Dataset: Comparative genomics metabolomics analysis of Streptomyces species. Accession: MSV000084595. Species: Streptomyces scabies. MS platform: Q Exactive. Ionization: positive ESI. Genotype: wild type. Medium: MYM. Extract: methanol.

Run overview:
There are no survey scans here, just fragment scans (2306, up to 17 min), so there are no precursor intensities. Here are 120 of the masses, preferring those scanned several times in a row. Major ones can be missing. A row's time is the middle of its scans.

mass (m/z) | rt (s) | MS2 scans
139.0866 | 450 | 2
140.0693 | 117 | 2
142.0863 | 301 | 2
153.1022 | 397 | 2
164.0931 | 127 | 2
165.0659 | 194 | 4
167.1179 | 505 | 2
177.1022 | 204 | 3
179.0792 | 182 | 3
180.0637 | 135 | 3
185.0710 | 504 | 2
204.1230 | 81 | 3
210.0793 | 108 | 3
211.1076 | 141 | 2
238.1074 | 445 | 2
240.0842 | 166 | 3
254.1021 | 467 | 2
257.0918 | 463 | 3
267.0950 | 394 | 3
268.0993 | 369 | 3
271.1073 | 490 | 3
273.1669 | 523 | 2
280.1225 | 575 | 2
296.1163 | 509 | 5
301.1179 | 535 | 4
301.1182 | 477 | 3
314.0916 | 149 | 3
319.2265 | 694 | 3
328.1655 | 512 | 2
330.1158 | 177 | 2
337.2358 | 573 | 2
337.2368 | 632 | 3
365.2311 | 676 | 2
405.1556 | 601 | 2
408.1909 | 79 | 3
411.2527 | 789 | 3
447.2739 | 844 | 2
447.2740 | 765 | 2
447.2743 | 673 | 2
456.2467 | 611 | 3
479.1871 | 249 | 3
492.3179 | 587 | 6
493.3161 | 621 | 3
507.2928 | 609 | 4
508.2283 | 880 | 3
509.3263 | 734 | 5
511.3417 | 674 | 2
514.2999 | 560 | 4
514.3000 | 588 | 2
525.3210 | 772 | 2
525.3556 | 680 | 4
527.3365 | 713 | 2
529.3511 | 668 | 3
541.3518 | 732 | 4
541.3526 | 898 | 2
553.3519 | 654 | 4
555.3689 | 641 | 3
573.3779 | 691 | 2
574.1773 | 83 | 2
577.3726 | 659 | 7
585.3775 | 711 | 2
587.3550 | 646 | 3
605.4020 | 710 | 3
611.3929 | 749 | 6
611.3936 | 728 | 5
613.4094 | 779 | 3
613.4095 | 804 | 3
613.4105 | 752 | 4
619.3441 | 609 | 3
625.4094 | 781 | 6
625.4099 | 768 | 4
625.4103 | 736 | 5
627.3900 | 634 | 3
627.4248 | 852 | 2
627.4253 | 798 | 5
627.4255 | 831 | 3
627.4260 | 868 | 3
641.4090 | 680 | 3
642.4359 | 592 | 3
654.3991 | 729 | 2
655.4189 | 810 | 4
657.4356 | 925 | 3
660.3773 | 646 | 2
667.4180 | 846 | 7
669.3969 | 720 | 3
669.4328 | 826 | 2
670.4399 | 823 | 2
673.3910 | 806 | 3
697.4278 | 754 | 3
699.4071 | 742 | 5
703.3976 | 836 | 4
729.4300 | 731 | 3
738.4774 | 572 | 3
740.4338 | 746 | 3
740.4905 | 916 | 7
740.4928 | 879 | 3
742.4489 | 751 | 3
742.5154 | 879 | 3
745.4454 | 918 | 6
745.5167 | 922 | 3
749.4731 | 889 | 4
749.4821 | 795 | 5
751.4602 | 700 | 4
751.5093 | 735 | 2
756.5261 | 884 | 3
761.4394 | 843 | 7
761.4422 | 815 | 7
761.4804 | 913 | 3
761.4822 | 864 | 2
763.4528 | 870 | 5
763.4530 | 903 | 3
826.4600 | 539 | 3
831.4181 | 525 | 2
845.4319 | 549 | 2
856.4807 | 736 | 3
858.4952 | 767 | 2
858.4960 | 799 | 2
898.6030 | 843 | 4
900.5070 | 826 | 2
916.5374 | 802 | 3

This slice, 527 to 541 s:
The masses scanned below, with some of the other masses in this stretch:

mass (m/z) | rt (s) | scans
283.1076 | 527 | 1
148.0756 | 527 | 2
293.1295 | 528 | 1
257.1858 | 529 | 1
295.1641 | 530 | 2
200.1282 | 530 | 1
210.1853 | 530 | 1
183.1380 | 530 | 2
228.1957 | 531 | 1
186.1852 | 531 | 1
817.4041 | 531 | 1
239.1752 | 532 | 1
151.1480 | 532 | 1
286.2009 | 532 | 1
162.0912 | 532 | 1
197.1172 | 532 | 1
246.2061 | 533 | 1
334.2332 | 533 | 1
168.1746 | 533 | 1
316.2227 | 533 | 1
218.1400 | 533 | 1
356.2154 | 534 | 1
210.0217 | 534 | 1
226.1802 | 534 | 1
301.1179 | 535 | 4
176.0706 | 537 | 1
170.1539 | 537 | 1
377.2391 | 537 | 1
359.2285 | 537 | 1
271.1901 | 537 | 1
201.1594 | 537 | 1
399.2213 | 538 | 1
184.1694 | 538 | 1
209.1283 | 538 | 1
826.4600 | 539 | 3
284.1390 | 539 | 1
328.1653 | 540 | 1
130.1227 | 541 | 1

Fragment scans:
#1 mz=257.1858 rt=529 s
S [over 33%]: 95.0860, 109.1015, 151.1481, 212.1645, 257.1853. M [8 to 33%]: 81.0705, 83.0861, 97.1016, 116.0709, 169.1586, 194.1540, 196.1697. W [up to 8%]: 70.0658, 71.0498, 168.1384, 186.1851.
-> Ion C13H25N2O3+, likely [M+H]+ of C13H24N2O3; structure open. (p = 0.95). Class: Carboxylic acids and derivatives.
Fragment ions:
m/z 70.0658 C4H8N+ (C9H17NO3 lost)
m/z 71.0498 C4H7O+ (C9H18N2O2 lost)
m/z 81.0705 C6H9+ (C7H16N2O3 lost)
m/z 83.0861 C6H11+ (C7H14N2O3 lost)
m/z 95.0860 C7H11+ (C6H14N2O3 lost)
m/z 97.1016 C7H13+ (C6H12N2O3 lost)
m/z 109.1015 C8H13+ (C5H12N2O3 lost)
m/z 116.0709 C5H10NO2+ (C8H15NO lost)
m/z 151.1481 C11H19+ (C2H6N2O3 lost)
m/z 168.1384 C10H18NO+ (C3H7NO2 lost)
m/z 169.1586 C11H21O+ (C2H4N2O2 lost)
m/z 186.1851 C11H24NO+ (C2HNO2 lost)
m/z 194.1540 C12H20NO+ (CH5NO2 lost)
m/z 196.1697 C12H22NO+ (CH3NO2 lost)
m/z 212.1645 C12H22NO2+ (CH3NO lost)
m/z 257.1853 C13H25N2O3+ precursor

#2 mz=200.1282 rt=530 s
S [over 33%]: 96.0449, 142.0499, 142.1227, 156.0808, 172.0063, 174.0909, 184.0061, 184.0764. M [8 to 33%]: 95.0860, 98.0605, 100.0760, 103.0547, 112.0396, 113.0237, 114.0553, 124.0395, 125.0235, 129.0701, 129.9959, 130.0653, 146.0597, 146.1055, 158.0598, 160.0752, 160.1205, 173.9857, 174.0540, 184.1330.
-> Fragments with one fitting formula: 142.1227 C8H16NO+, 142.0499 C6H8NO3+, 114.0553 C5H8NO2+, 113.0237 C5H5O3+, 112.0396 C5H6NO2+, 100.0760 C5H10NO+, 98.0605 C5H8NO+, 96.0449 C5H6NO+, 95.0860 C7H11+.

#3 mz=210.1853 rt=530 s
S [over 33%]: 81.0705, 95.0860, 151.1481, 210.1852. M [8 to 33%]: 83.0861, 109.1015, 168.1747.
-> Composition C13H24NO+; not identified further. (p = 1.00).
Fragment ions:
m/z 81.0705 C6H9+ (C7H15NO lost)
m/z 83.0861 C6H11+ (C7H13NO lost)
m/z 95.0860 C7H11+ (C6H13NO lost)
m/z 109.1015 C8H13+ (C5H11NO lost)
m/z 151.1481 C11H19+ (C2H5NO lost)
m/z 168.1747 C11H22N+ (C2H2O lost)
m/z 210.1852 C13H24NO+ precursor
Ranked candidates for C13H23NO [M+H]+:
0.12 N-[(2E,4E)-undeca-2,4-dienyl]acetamide, CCCCCCC=CC=CCNC(C)=O
0.88 not listed

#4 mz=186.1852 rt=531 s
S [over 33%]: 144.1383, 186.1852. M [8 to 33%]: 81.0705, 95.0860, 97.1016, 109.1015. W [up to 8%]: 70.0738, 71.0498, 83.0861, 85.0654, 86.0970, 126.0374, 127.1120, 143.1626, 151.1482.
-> Composition C11H24NO+; not identified further. (p = 0.99).
Fragment ions:
m/z 71.0498 C4H7O+ (C7H17N lost)
m/z 81.0705 C6H9+
m/z 83.0861 C6H11+ (C5H13NO lost)
m/z 85.0654 C5H9O+ (C6H15N lost)
m/z 86.0970 C5H12N+ (C6H12O lost)
m/z 95.0860 C7H11+
m/z 97.1016 C7H13+ (C4H11NO lost)
m/z 109.1015 C8H13+
m/z 127.1120 C8H15O+ (C3H9N lost)
m/z 144.1383 C8H18NO+ (C3H6 lost)
m/z 151.1482 C11H19+ (H2O + NH3 lost)
m/z 186.1852 C11H24NO+ precursor

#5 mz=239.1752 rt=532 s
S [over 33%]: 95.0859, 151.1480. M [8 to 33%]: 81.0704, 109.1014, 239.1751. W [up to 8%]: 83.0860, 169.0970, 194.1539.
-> Appears at about the same time as scan 1, and the two masses fit one molecule, C13H24N2O3, as [M+H]+ there and [M+H-H2O]+ here. So this ion is probably C13H23N2O2+.
Fragment ions:
m/z 81.0704 C6H9+ (C7H14N2O2 lost)
m/z 83.0860 C6H11+ (C7H12N2O2 lost)
m/z 95.0859 C7H11+ (C6H12N2O2 lost)
m/z 109.1014 C8H13+ (C5H10N2O2 lost)
m/z 151.1480 C11H19+ (C2H4N2O2 lost)
m/z 169.0970 C8H13N2O2+ (C5H10 lost)
m/z 194.1539 C12H20NO+ (CH3NO lost)
m/z 239.1751 C13H23N2O2+ precursor

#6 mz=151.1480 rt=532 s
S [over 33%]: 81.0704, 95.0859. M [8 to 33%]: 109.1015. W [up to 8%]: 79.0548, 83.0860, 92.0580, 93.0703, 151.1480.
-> Composition C11H19+; not identified further. (p = 1.00).
Fragment ions:
m/z 79.0548 C6H7+ (C5H12 lost)
m/z 81.0704 C6H9+ (C5H10 lost)
m/z 83.0860 C6H11+ (C5H8 lost)
m/z 93.0703 C7H9+ (C4H10 lost)
m/z 95.0859 C7H11+ (C4H8 lost)
m/z 109.1015 C8H13+ (C3H6 lost)
m/z 151.1480 C11H19+ precursor

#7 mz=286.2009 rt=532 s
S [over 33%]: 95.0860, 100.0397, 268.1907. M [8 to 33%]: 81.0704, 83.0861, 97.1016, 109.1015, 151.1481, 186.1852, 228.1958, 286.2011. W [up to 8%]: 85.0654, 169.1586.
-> Composition C15H28NO4+; not identified further. (p = 1.00). Class: Fatty Acyls.
Fragment ions:
m/z 81.0704 C6H9+
m/z 83.0861 C6H11+
m/z 85.0654 C5H9O+
m/z 95.0860 C7H11+ (C8H17NO4 lost)
m/z 97.1016 C7H13+ (C8H15NO4 lost)
m/z 100.0397 C4H6NO2+ (C11H22O2 lost)
m/z 109.1015 C8H13+ (C7H15NO4 lost)
m/z 151.1481 C11H19+ (C4H9NO4 lost)
m/z 169.1586 C11H21O+ (C4H7NO3 lost)
m/z 186.1852 C11H24NO+ (C4H4O3 lost)
m/z 228.1958 C13H26NO2+ (C2H2O2 lost)
m/z 268.1907 C15H26NO3+ (H2O lost)
m/z 286.2011 C15H28NO4+ precursor

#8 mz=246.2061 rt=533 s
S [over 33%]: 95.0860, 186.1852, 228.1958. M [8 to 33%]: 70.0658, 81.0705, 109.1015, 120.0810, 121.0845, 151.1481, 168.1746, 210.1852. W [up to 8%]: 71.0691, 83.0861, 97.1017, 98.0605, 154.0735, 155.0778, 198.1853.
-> Probably Cer 13:0;O2, C13H27NO3, as [M+H]+. (p = 0.76).
Fragment ions:
m/z 70.0658 C4H8N+ (C9H20O3 lost)
m/z 81.0705 C6H9+
m/z 83.0861 C6H11+ (C7H17NO3 lost)
m/z 95.0860 C7H11+
m/z 97.1017 C7H13+ (C6H15NO3 lost)
m/z 98.0605 C5H8NO+
m/z 109.1015 C8H13+
m/z 120.0810 C8H10N+
m/z 151.1481 C11H19+
m/z 168.1746 C11H22N+ (C2H6O3 lost)
m/z 186.1852 C11H24NO+ (C2H4O2 lost)
m/z 198.1853 C12H24NO+ (CH4O2 lost)
m/z 210.1852 C13H24NO+ (2 H2O lost)
m/z 228.1958 C13H26NO2+ (H2O lost)

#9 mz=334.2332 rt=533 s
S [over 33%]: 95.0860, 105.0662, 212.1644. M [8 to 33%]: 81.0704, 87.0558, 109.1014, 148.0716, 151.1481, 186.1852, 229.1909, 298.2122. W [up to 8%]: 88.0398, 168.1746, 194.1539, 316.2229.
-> Best formula C15H31N3O5 as [M+H]+; not identified further.
Fragment ions:
m/z 81.0704 C6H9+
m/z 87.0558 C3H7N2O+
m/z 88.0398 C3H6NO2+
m/z 95.0860 C7H11+
m/z 105.0662 C3H9N2O2+
m/z 109.1014 C8H13+
m/z 148.0716 C4H10N3O3+ (C11H22O2 lost)
m/z 151.1481 C11H19+ (C4H13N3O5 lost)
m/z 168.1746 C11H22N+ (C4H10N2O5 lost)
m/z 186.1852 C11H24NO+ (C4H8N2O4 lost)
m/z 194.1539 C12H20NO+
m/z 212.1644 C12H22NO2+ (C3H10N2O3 lost)
m/z 229.1909 C12H25N2O2+ (C3H7NO3 lost)
m/z 298.2122 C15H28N3O3+ (2 H2O lost)
m/z 316.2229 C15H30N3O4+ (H2O lost)

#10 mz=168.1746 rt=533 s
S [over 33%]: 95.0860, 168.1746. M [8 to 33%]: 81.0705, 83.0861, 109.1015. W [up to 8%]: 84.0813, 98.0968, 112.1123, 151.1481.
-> Composition C11H22N+; not identified further. (p = 1.00).
Fragment ions:
m/z 81.0705 C6H9+ (C5H13N lost)
m/z 83.0861 C6H11+ (C5H11N lost)
m/z 84.0813 C5H10N+ (C6H12 lost)
m/z 95.0860 C7H11+ (C4H11N lost)
m/z 98.0968 C6H12N+ (C5H10 lost)
m/z 109.1015 C8H13+ (C3H9N lost)
m/z 112.1123 C7H14N+ (C4H8 lost)
m/z 151.1481 C11H19+ (NH3 lost)
m/z 168.1746 C11H22N+ precursor

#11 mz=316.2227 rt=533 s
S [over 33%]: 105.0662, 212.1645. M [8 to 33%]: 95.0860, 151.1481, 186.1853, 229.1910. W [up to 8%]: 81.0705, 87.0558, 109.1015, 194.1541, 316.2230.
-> Comes out with scan 9, and the two masses fit one molecule, C15H31N3O5, as [M+H]+ there and [M+H-H2O]+ here. The ion is then C15H30N3O4+.
Fragment ions:
m/z 81.0705 C6H9+
m/z 87.0558 C3H7N2O+
m/z 95.0860 C7H11+
m/z 105.0662 C3H9N2O2+
m/z 109.1015 C8H13+
m/z 151.1481 C11H19+ (C4H11N3O4 lost)
m/z 186.1853 C11H24NO+ (C4H6N2O3 lost)
m/z 194.1541 C12H20NO+ (C3H10N2O3 lost)
m/z 212.1645 C12H22NO2+ (C3H8N2O2 lost)
m/z 229.1910 C12H25N2O2+ (C3H5NO2 lost)
m/z 316.2230 C15H30N3O4+ precursor

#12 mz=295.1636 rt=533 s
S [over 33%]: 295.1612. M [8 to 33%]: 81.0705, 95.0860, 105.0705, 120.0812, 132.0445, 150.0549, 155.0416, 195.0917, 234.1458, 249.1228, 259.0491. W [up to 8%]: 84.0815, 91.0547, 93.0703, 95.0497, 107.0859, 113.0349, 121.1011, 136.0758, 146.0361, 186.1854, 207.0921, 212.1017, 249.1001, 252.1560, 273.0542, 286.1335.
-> Precursor loses C2H6O to 249.1228. Fragments with one fitting formula: 150.0549 C8H8NO2+, 136.0758 C8H10NO+, 121.1011 C9H13+, 113.0349 C4H5N2O2+, 107.0859 C8H11+, 95.0860 C7H11+, 95.0497 C6H7O+, 93.0703 C7H9+, 91.0547 C7H7+.

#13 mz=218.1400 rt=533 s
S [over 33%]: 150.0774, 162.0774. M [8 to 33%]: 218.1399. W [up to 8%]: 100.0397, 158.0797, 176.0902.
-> Ion C11H16N5+, likely [M+H]+ of C11H15N5; structure open. (p = 0.98).
Fragment ions:
m/z 150.0774 C6H8N5+ (C5H8 lost)
m/z 162.0774 C7H8N5+ (C4H8 lost)
m/z 218.1399 C11H16N5+ precursor
Ranked candidates for C11H15N5 [M+H]+:
0.50 9-methyl-N-(3-methylbut-2-enyl)purin-6-amine, CC(C)=CCNc1ncnc2c1ncn2C
0.07 CC(C)=CCNc1ncnc2c1cnn2C
0.07 7-methyl-N-(3-methylbut-2-enyl)purin-6-amine, CC(C)=CCNc1ncnc2ncn(C)c12
0.36 not listed

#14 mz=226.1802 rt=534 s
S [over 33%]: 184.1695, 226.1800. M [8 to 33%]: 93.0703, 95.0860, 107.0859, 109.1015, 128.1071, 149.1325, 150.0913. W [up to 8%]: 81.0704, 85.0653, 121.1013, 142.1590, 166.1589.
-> Composition C13H24NO2+; not identified further. (p = 1.00).
Fragment ions:
m/z 81.0704 C6H9+ (C7H15NO2 lost)
m/z 85.0653 C5H9O+ (C8H15NO lost)
m/z 93.0703 C7H9+ (C6H15NO2 lost)
m/z 95.0860 C7H11+ (C6H13NO2 lost)
m/z 107.0859 C8H11+ (C5H13NO2 lost)
m/z 109.1015 C8H13+ (C5H11NO2 lost)
m/z 121.1013 C9H13+ (C4H11NO2 lost)
m/z 128.1071 C7H14NO+ (C6H10O lost)
m/z 142.1590 C9H20N+ (C4H4O2 lost)
m/z 149.1325 C11H17+ (C2H7NO2 lost)
m/z 166.1589 C11H20N+ (C2H4O2 lost)
m/z 184.1695 C11H22NO+ (C2H2O lost)
m/z 226.1800 C13H24NO2+ precursor

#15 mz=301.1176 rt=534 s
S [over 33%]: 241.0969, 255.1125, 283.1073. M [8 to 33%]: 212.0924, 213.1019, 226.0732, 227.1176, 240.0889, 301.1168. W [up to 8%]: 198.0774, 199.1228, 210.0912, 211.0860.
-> Ion C16H17N2O4+, likely [M+H]+ of C16H16N2O4; structure open. (p = 0.88).
Fragment ions:
m/z 199.1228 C13H15N2+ (C3H2O4 lost)
m/z 210.0912 C14H12NO+ (C2H5NO3 lost)
m/z 211.0860 C13H11N2O+ (C3H6O3 lost)
m/z 212.0924 C10H14NO4+ (C6H3N lost)
m/z 213.1019 C13H13N2O+ (C3H4O3 lost)
m/z 226.0732 C13H10N2O2+•
m/z 227.1176 C14H15N2O+ (C2H2O3 lost)
m/z 240.0889 C14H12N2O2+•
m/z 241.0969 C14H13N2O2+ (C2H4O2 lost)
m/z 255.1125 C15H15N2O2+ (CH2O2 lost)
m/z 283.1073 C16H15N2O3+ (H2O lost)
m/z 301.1168 C16H17N2O4+ precursor
Ranked candidates for C16H16N2O4 [M+H]+:
0.15 C=CC1=C(C)C(=CC2=NC(=O)C(CCC(=O)O)=C2C)NC1=O
0.85 not listed

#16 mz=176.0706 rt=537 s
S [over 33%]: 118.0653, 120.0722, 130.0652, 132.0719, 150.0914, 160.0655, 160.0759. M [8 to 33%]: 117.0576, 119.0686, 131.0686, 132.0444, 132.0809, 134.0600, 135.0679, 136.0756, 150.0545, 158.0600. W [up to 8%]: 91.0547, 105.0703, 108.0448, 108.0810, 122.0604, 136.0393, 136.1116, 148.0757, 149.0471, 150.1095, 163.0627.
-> Ion C10H10NO2+, likely [M+H]+ of C10H9NO2; structure open.

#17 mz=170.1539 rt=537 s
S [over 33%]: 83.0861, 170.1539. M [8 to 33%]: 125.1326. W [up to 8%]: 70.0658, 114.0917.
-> Composition C10H20NO+; not identified further. (p = 1.00).
Fragment ions:
m/z 70.0658 C4H8N+ (C6H12O lost)
m/z 83.0861 C6H11+ (C4H9NO lost)
m/z 114.0917 C6H12NO+ (C4H8 lost)
m/z 125.1326 C9H17+ (CH3NO lost)
m/z 170.1539 C10H20NO+ precursor

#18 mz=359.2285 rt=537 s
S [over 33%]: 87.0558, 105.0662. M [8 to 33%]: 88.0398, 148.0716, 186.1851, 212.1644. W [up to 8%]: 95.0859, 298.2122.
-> Formula candidates: C16H31N4O5+ 0.67. The first would be C16H30N4O5 as [M+H]+. Under C16H31N4O5+: peaks explained: 298.2122 C15H28N3O3+, 212.1644 C12H22NO2+, 186.1851 C11H24NO+, 148.0716 C4H10N3O3+, 105.0662 C3H9N2O2+, 95.0859 C7H11+, 88.0398 C3H6NO2+, 87.0558 C3H7N2O+.

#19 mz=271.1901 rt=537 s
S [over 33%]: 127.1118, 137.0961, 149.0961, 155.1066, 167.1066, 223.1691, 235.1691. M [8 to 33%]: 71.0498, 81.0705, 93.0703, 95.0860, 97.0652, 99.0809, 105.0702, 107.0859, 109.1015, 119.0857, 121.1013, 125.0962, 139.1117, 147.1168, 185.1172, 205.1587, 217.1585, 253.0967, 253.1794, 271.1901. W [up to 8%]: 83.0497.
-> Ion C15H27O4+, likely [M+H]+ of C15H26O4; structure open. (p = 0.82).
Fragment ions:
m/z 71.0498 C4H7O+
m/z 81.0705 C6H9+ (C9H18O4 lost)
m/z 83.0497 C5H7O+ (C10H20O3 lost)
m/z 93.0703 C7H9+ (C8H18O4 lost)
m/z 95.0860 C7H11+ (C8H16O4 lost)
m/z 97.0652 C6H9O+ (C9H18O3 lost)
m/z 99.0809 C6H11O+ (C9H16O3 lost)
m/z 105.0702 C8H9+
m/z 107.0859 C8H11+ (C7H16O4 lost)
m/z 109.1015 C8H13+ (C7H14O4 lost)
m/z 119.0857 C9H11+
m/z 121.1013 C9H13+ (C6H14O4 lost)
m/z 125.0962 C8H13O+ (C7H14O3 lost)
m/z 127.1118 C8H15O+ (C7H12O3 lost)
m/z 137.0961 C9H13O+ (C6H14O3 lost)
m/z 139.1117 C9H15O+ (C6H12O3 lost)
m/z 147.1168 C11H15+
m/z 149.0961 C10H13O+
m/z 155.1066 C9H15O2+ (C6H12O2 lost)
m/z 167.1066 C10H15O2+ (C5H12O2 lost)
m/z 185.1172 C10H17O3+ (C5H10O lost)
m/z 205.1587 C14H21O+
m/z 217.1585 C15H21O+ (3 H2O lost)
m/z 223.1691 C14H23O2+ (CH4O2 lost)
m/z 235.1691 C15H23O2+ (2 H2O lost)
m/z 253.1794 C15H25O3+ (H2O lost)
m/z 271.1901 C15H27O4+ precursor

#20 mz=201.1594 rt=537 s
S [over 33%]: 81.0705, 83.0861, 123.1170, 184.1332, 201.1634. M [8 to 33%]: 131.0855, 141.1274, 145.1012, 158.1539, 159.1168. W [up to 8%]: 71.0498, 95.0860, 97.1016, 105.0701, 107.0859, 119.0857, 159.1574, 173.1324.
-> Ion C10H21N2O2+, likely [M+H]+ of C10H20N2O2; structure open. (p = 0.85).
Fragment ions:
m/z 71.0498 C4H7O+ (C6H14N2O lost)
m/z 81.0705 C6H9+ (C4H12N2O2 lost)
m/z 83.0861 C6H11+ (C4H10N2O2 lost)
m/z 95.0860 C7H11+ (C3H10N2O2 lost)
m/z 97.1016 C7H13+ (C3H8N2O2 lost)
m/z 105.0701 C8H9+
m/z 107.0859 C8H11+
m/z 119.0857 C9H11+
m/z 123.1170 C9H15+ (CH6N2O2 lost)
m/z 141.1274 C9H17O+ (CH4N2O lost)
m/z 158.1539 C9H20NO+ (HNCO lost)
m/z 184.1332 C10H18NO2+ (NH3 lost)
Ranked candidates for C10H20N2O2 [M+H]+:
0.42 8-oxononylurea, CC(=O)CCCCCCCNC(N)=O
0.58 not listed

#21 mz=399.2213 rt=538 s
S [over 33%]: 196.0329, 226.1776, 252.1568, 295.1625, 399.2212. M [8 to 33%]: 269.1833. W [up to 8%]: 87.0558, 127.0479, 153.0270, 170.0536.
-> Ion formula probably C16H32N4NaO6+. (p = 0.58).
Fragment ions:
m/z 87.0558 C3H7N2O+
m/z 127.0479 C3H8N2NaO2+
m/z 153.0270 C4H6N2NaO3+
m/z 170.0536 C4H9N3NaO3+
m/z 196.0329 C5H7N3NaO4+
m/z 226.1776 C11H25NNaO2+ (C5H7N3O4 lost)
m/z 252.1568 C12H23NNaO3+ (C4H9N3O3 lost)
m/z 399.2212 C16H32N4NaO6+ precursor

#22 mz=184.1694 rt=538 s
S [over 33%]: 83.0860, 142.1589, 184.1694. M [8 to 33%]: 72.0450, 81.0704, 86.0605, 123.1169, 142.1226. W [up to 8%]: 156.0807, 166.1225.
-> Composition C11H22NO+; not identified further. Possibly formed in the source. (p = 1.00).
Fragment ions:
m/z 72.0450 C3H6NO+ (C8H16 lost)
m/z 81.0704 C6H9+ (C5H13NO lost)
m/z 83.0860 C6H11+ (C5H11NO lost)
m/z 86.0605 C4H8NO+ (C7H14 lost)
m/z 123.1169 C9H15+ (C2H7NO lost)
m/z 142.1226 C8H16NO+ (C3H6 lost)
m/z 142.1589 C9H20N+ (C2H2O lost)
m/z 184.1694 C11H22NO+ precursor

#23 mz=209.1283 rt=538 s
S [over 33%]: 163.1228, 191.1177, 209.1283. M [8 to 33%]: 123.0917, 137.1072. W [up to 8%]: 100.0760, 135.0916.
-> Composition C11H17N2O2+; not identified further. (p = 0.99).
Fragment ions:
m/z 100.0760 C5H10NO+ (C6H7NO lost)
m/z 123.0917 C7H11N2+ (C4H6O2 lost)
m/z 135.0916 C8H11N2+ (C3H6O2 lost)
m/z 137.1072 C8H13N2+ (C3H4O2 lost)
m/z 163.1228 C10H15N2+ (CH2O2 lost)
m/z 191.1177 C11H15N2O+ (H2O lost)
m/z 209.1283 C11H17N2O2+ precursor

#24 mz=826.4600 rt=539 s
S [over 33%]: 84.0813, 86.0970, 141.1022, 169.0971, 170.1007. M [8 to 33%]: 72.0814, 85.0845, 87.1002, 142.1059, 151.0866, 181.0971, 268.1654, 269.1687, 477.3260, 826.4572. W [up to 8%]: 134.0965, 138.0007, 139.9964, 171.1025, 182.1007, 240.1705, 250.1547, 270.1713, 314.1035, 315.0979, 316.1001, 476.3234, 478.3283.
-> Fragments with one fitting formula: 169.0971 C8H13N2O2+, 151.0866 C8H11N2O+, 141.1022 C7H13N2O+, 134.0965 C9H12N+, 86.0970 C5H12N+, 84.0813 C5H10N+.

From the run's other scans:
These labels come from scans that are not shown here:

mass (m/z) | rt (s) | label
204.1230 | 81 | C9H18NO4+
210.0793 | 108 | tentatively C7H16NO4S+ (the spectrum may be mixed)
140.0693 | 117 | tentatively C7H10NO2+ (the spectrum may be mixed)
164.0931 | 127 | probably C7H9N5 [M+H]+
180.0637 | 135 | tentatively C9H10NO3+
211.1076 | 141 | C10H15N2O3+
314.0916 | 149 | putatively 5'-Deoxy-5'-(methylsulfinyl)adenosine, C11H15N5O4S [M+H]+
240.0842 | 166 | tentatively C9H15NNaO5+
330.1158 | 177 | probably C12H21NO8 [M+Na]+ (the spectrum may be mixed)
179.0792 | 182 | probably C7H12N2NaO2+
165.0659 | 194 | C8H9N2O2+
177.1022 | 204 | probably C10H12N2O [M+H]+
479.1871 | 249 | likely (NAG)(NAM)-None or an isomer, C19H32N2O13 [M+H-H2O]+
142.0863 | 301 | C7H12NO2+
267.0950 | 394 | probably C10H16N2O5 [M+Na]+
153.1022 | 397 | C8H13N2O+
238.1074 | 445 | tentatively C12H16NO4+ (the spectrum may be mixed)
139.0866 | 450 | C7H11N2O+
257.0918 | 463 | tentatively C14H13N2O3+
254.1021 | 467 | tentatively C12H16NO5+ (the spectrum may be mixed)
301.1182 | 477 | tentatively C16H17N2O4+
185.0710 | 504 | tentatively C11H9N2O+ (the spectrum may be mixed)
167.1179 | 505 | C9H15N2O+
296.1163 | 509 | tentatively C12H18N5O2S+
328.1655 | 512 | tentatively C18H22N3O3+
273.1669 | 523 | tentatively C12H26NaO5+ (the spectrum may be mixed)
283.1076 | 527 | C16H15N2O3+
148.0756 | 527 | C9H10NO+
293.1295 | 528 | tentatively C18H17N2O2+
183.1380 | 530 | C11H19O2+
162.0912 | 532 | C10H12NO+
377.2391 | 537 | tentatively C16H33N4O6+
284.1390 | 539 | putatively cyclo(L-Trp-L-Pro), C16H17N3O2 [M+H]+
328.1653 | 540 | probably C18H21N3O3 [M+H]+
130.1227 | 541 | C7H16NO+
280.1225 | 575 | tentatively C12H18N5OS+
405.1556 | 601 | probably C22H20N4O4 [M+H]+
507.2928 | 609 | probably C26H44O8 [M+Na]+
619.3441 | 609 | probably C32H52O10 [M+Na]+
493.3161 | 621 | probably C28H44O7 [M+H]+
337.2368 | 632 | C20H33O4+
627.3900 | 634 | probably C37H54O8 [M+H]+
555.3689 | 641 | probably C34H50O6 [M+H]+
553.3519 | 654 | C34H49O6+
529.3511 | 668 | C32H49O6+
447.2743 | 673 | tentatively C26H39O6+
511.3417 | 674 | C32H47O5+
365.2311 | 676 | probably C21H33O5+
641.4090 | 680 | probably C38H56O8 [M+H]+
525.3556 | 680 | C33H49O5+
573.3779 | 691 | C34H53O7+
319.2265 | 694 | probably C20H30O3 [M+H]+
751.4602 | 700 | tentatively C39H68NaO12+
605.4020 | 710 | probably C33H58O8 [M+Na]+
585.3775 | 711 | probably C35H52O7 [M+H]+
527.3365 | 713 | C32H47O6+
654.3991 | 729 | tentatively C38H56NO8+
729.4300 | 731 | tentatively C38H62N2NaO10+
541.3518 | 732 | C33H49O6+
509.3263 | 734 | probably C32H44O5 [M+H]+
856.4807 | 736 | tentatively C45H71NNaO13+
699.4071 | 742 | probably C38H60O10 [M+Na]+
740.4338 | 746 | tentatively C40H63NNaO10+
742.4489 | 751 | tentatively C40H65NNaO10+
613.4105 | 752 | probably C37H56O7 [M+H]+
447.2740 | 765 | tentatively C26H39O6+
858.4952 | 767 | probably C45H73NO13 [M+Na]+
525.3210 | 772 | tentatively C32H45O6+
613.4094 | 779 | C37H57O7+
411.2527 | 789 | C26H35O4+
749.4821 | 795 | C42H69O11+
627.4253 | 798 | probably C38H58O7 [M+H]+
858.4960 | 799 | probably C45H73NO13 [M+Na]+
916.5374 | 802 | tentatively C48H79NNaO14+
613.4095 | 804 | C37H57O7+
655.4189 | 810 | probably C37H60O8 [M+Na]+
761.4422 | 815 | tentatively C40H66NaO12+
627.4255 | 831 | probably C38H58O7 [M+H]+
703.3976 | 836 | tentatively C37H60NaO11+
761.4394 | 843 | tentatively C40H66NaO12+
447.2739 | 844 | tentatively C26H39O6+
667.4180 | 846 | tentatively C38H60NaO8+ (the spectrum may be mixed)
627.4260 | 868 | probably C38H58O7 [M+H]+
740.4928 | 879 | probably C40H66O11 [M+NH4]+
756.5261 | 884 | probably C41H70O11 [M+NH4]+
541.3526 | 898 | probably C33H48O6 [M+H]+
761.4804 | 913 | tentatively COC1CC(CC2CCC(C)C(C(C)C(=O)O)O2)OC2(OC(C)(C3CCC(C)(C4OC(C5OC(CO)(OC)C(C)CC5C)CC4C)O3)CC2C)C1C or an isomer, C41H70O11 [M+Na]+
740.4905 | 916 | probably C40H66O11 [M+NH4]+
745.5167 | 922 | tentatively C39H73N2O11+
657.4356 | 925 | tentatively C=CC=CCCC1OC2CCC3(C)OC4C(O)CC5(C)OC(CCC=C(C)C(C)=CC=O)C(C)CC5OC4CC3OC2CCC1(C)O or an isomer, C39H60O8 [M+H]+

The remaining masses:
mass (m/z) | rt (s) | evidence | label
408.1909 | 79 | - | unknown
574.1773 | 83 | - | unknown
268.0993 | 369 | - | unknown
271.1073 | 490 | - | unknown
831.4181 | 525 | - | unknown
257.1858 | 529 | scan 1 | probably C13H24N2O3 [M+H]+
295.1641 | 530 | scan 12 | unknown
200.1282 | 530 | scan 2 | unknown
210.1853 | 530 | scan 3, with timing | probably [M+H-2H2O]+ of the molecule that gives 246.2061 (likely Cer 13:0;O2)
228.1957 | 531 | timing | probably [M+H-H2O]+ of the molecule that gives 246.2061 (likely Cer 13:0;O2)
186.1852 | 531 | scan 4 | C11H24NO+
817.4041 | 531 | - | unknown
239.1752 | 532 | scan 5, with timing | probably [M+H-H2O]+ of the molecule that gives 257.1858 (C13H24N2O3)
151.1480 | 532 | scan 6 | C11H19+
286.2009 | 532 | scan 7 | C15H28NO4+
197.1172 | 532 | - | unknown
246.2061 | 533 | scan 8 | likely Cer 13:0;O2, C13H27NO3 [M+H]+
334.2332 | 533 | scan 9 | probably C15H31N3O5 [M+H]+
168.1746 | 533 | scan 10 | C11H22N+
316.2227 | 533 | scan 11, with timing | probably [M+H-H2O]+ of the molecule that gives 334.2332 (C15H31N3O5)
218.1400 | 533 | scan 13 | probably C11H15N5 [M+H]+
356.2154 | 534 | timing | probably [M+Na]+ of the molecule that gives 334.2332 (C15H31N3O5)
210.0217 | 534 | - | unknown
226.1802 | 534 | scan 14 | C13H24NO2+
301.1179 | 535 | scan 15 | probably C16H16N2O4 [M+H]+
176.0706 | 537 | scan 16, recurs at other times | probably C10H9NO2 [M+H]+ (perhaps background, or a peak's tail)
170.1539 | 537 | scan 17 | C10H20NO+
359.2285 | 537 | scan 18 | unknown
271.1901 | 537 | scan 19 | probably C15H26O4 [M+H]+
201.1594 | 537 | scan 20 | probably C10H20N2O2 [M+H]+
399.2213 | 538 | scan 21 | tentatively C16H32N4NaO6+
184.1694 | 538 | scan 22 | C11H22NO+
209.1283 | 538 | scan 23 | C11H17N2O2+
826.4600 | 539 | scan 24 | unknown
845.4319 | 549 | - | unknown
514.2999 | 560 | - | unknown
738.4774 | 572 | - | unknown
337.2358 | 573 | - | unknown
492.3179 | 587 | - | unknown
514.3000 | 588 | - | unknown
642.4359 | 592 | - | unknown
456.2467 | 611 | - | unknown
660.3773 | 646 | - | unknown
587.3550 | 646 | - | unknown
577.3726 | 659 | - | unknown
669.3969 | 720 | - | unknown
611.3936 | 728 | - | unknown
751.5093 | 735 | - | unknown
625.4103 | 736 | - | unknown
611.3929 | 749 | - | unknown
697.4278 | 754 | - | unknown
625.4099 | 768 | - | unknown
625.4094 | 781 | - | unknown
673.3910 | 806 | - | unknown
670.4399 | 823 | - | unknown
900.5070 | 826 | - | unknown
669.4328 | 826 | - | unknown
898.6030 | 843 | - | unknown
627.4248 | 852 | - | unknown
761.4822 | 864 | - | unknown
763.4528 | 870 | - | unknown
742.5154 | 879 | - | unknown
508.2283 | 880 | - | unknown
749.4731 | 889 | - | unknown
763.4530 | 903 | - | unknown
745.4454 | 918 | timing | probably [M+Na]+ of the molecule that gives 740.4905 (C40H66O11)

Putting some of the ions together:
- At 529 s, 2 masses probably come from one molecule, C13H24N2O3: 257.1858 [M+H]+ and 239.1752 [M+H-H2O]+.
- At 533 s, 3 masses probably come from one molecule, likely Cer 13:0;O2 (C13H27NO3): 246.2061 [M+H]+, 228.1957 [M+H-H2O]+ and 210.1853 [M+H-2H2O]+.
- At 533 s, 3 masses probably come from one molecule, C15H31N3O5: 334.2332 [M+H]+, 356.2154 [M+Na]+ and 316.2227 [M+H-H2O]+.
- At 916 s, 2 masses probably come from one molecule, C40H66O11: 740.4905 [M+NH4]+ and 745.4454 [M+Na]+.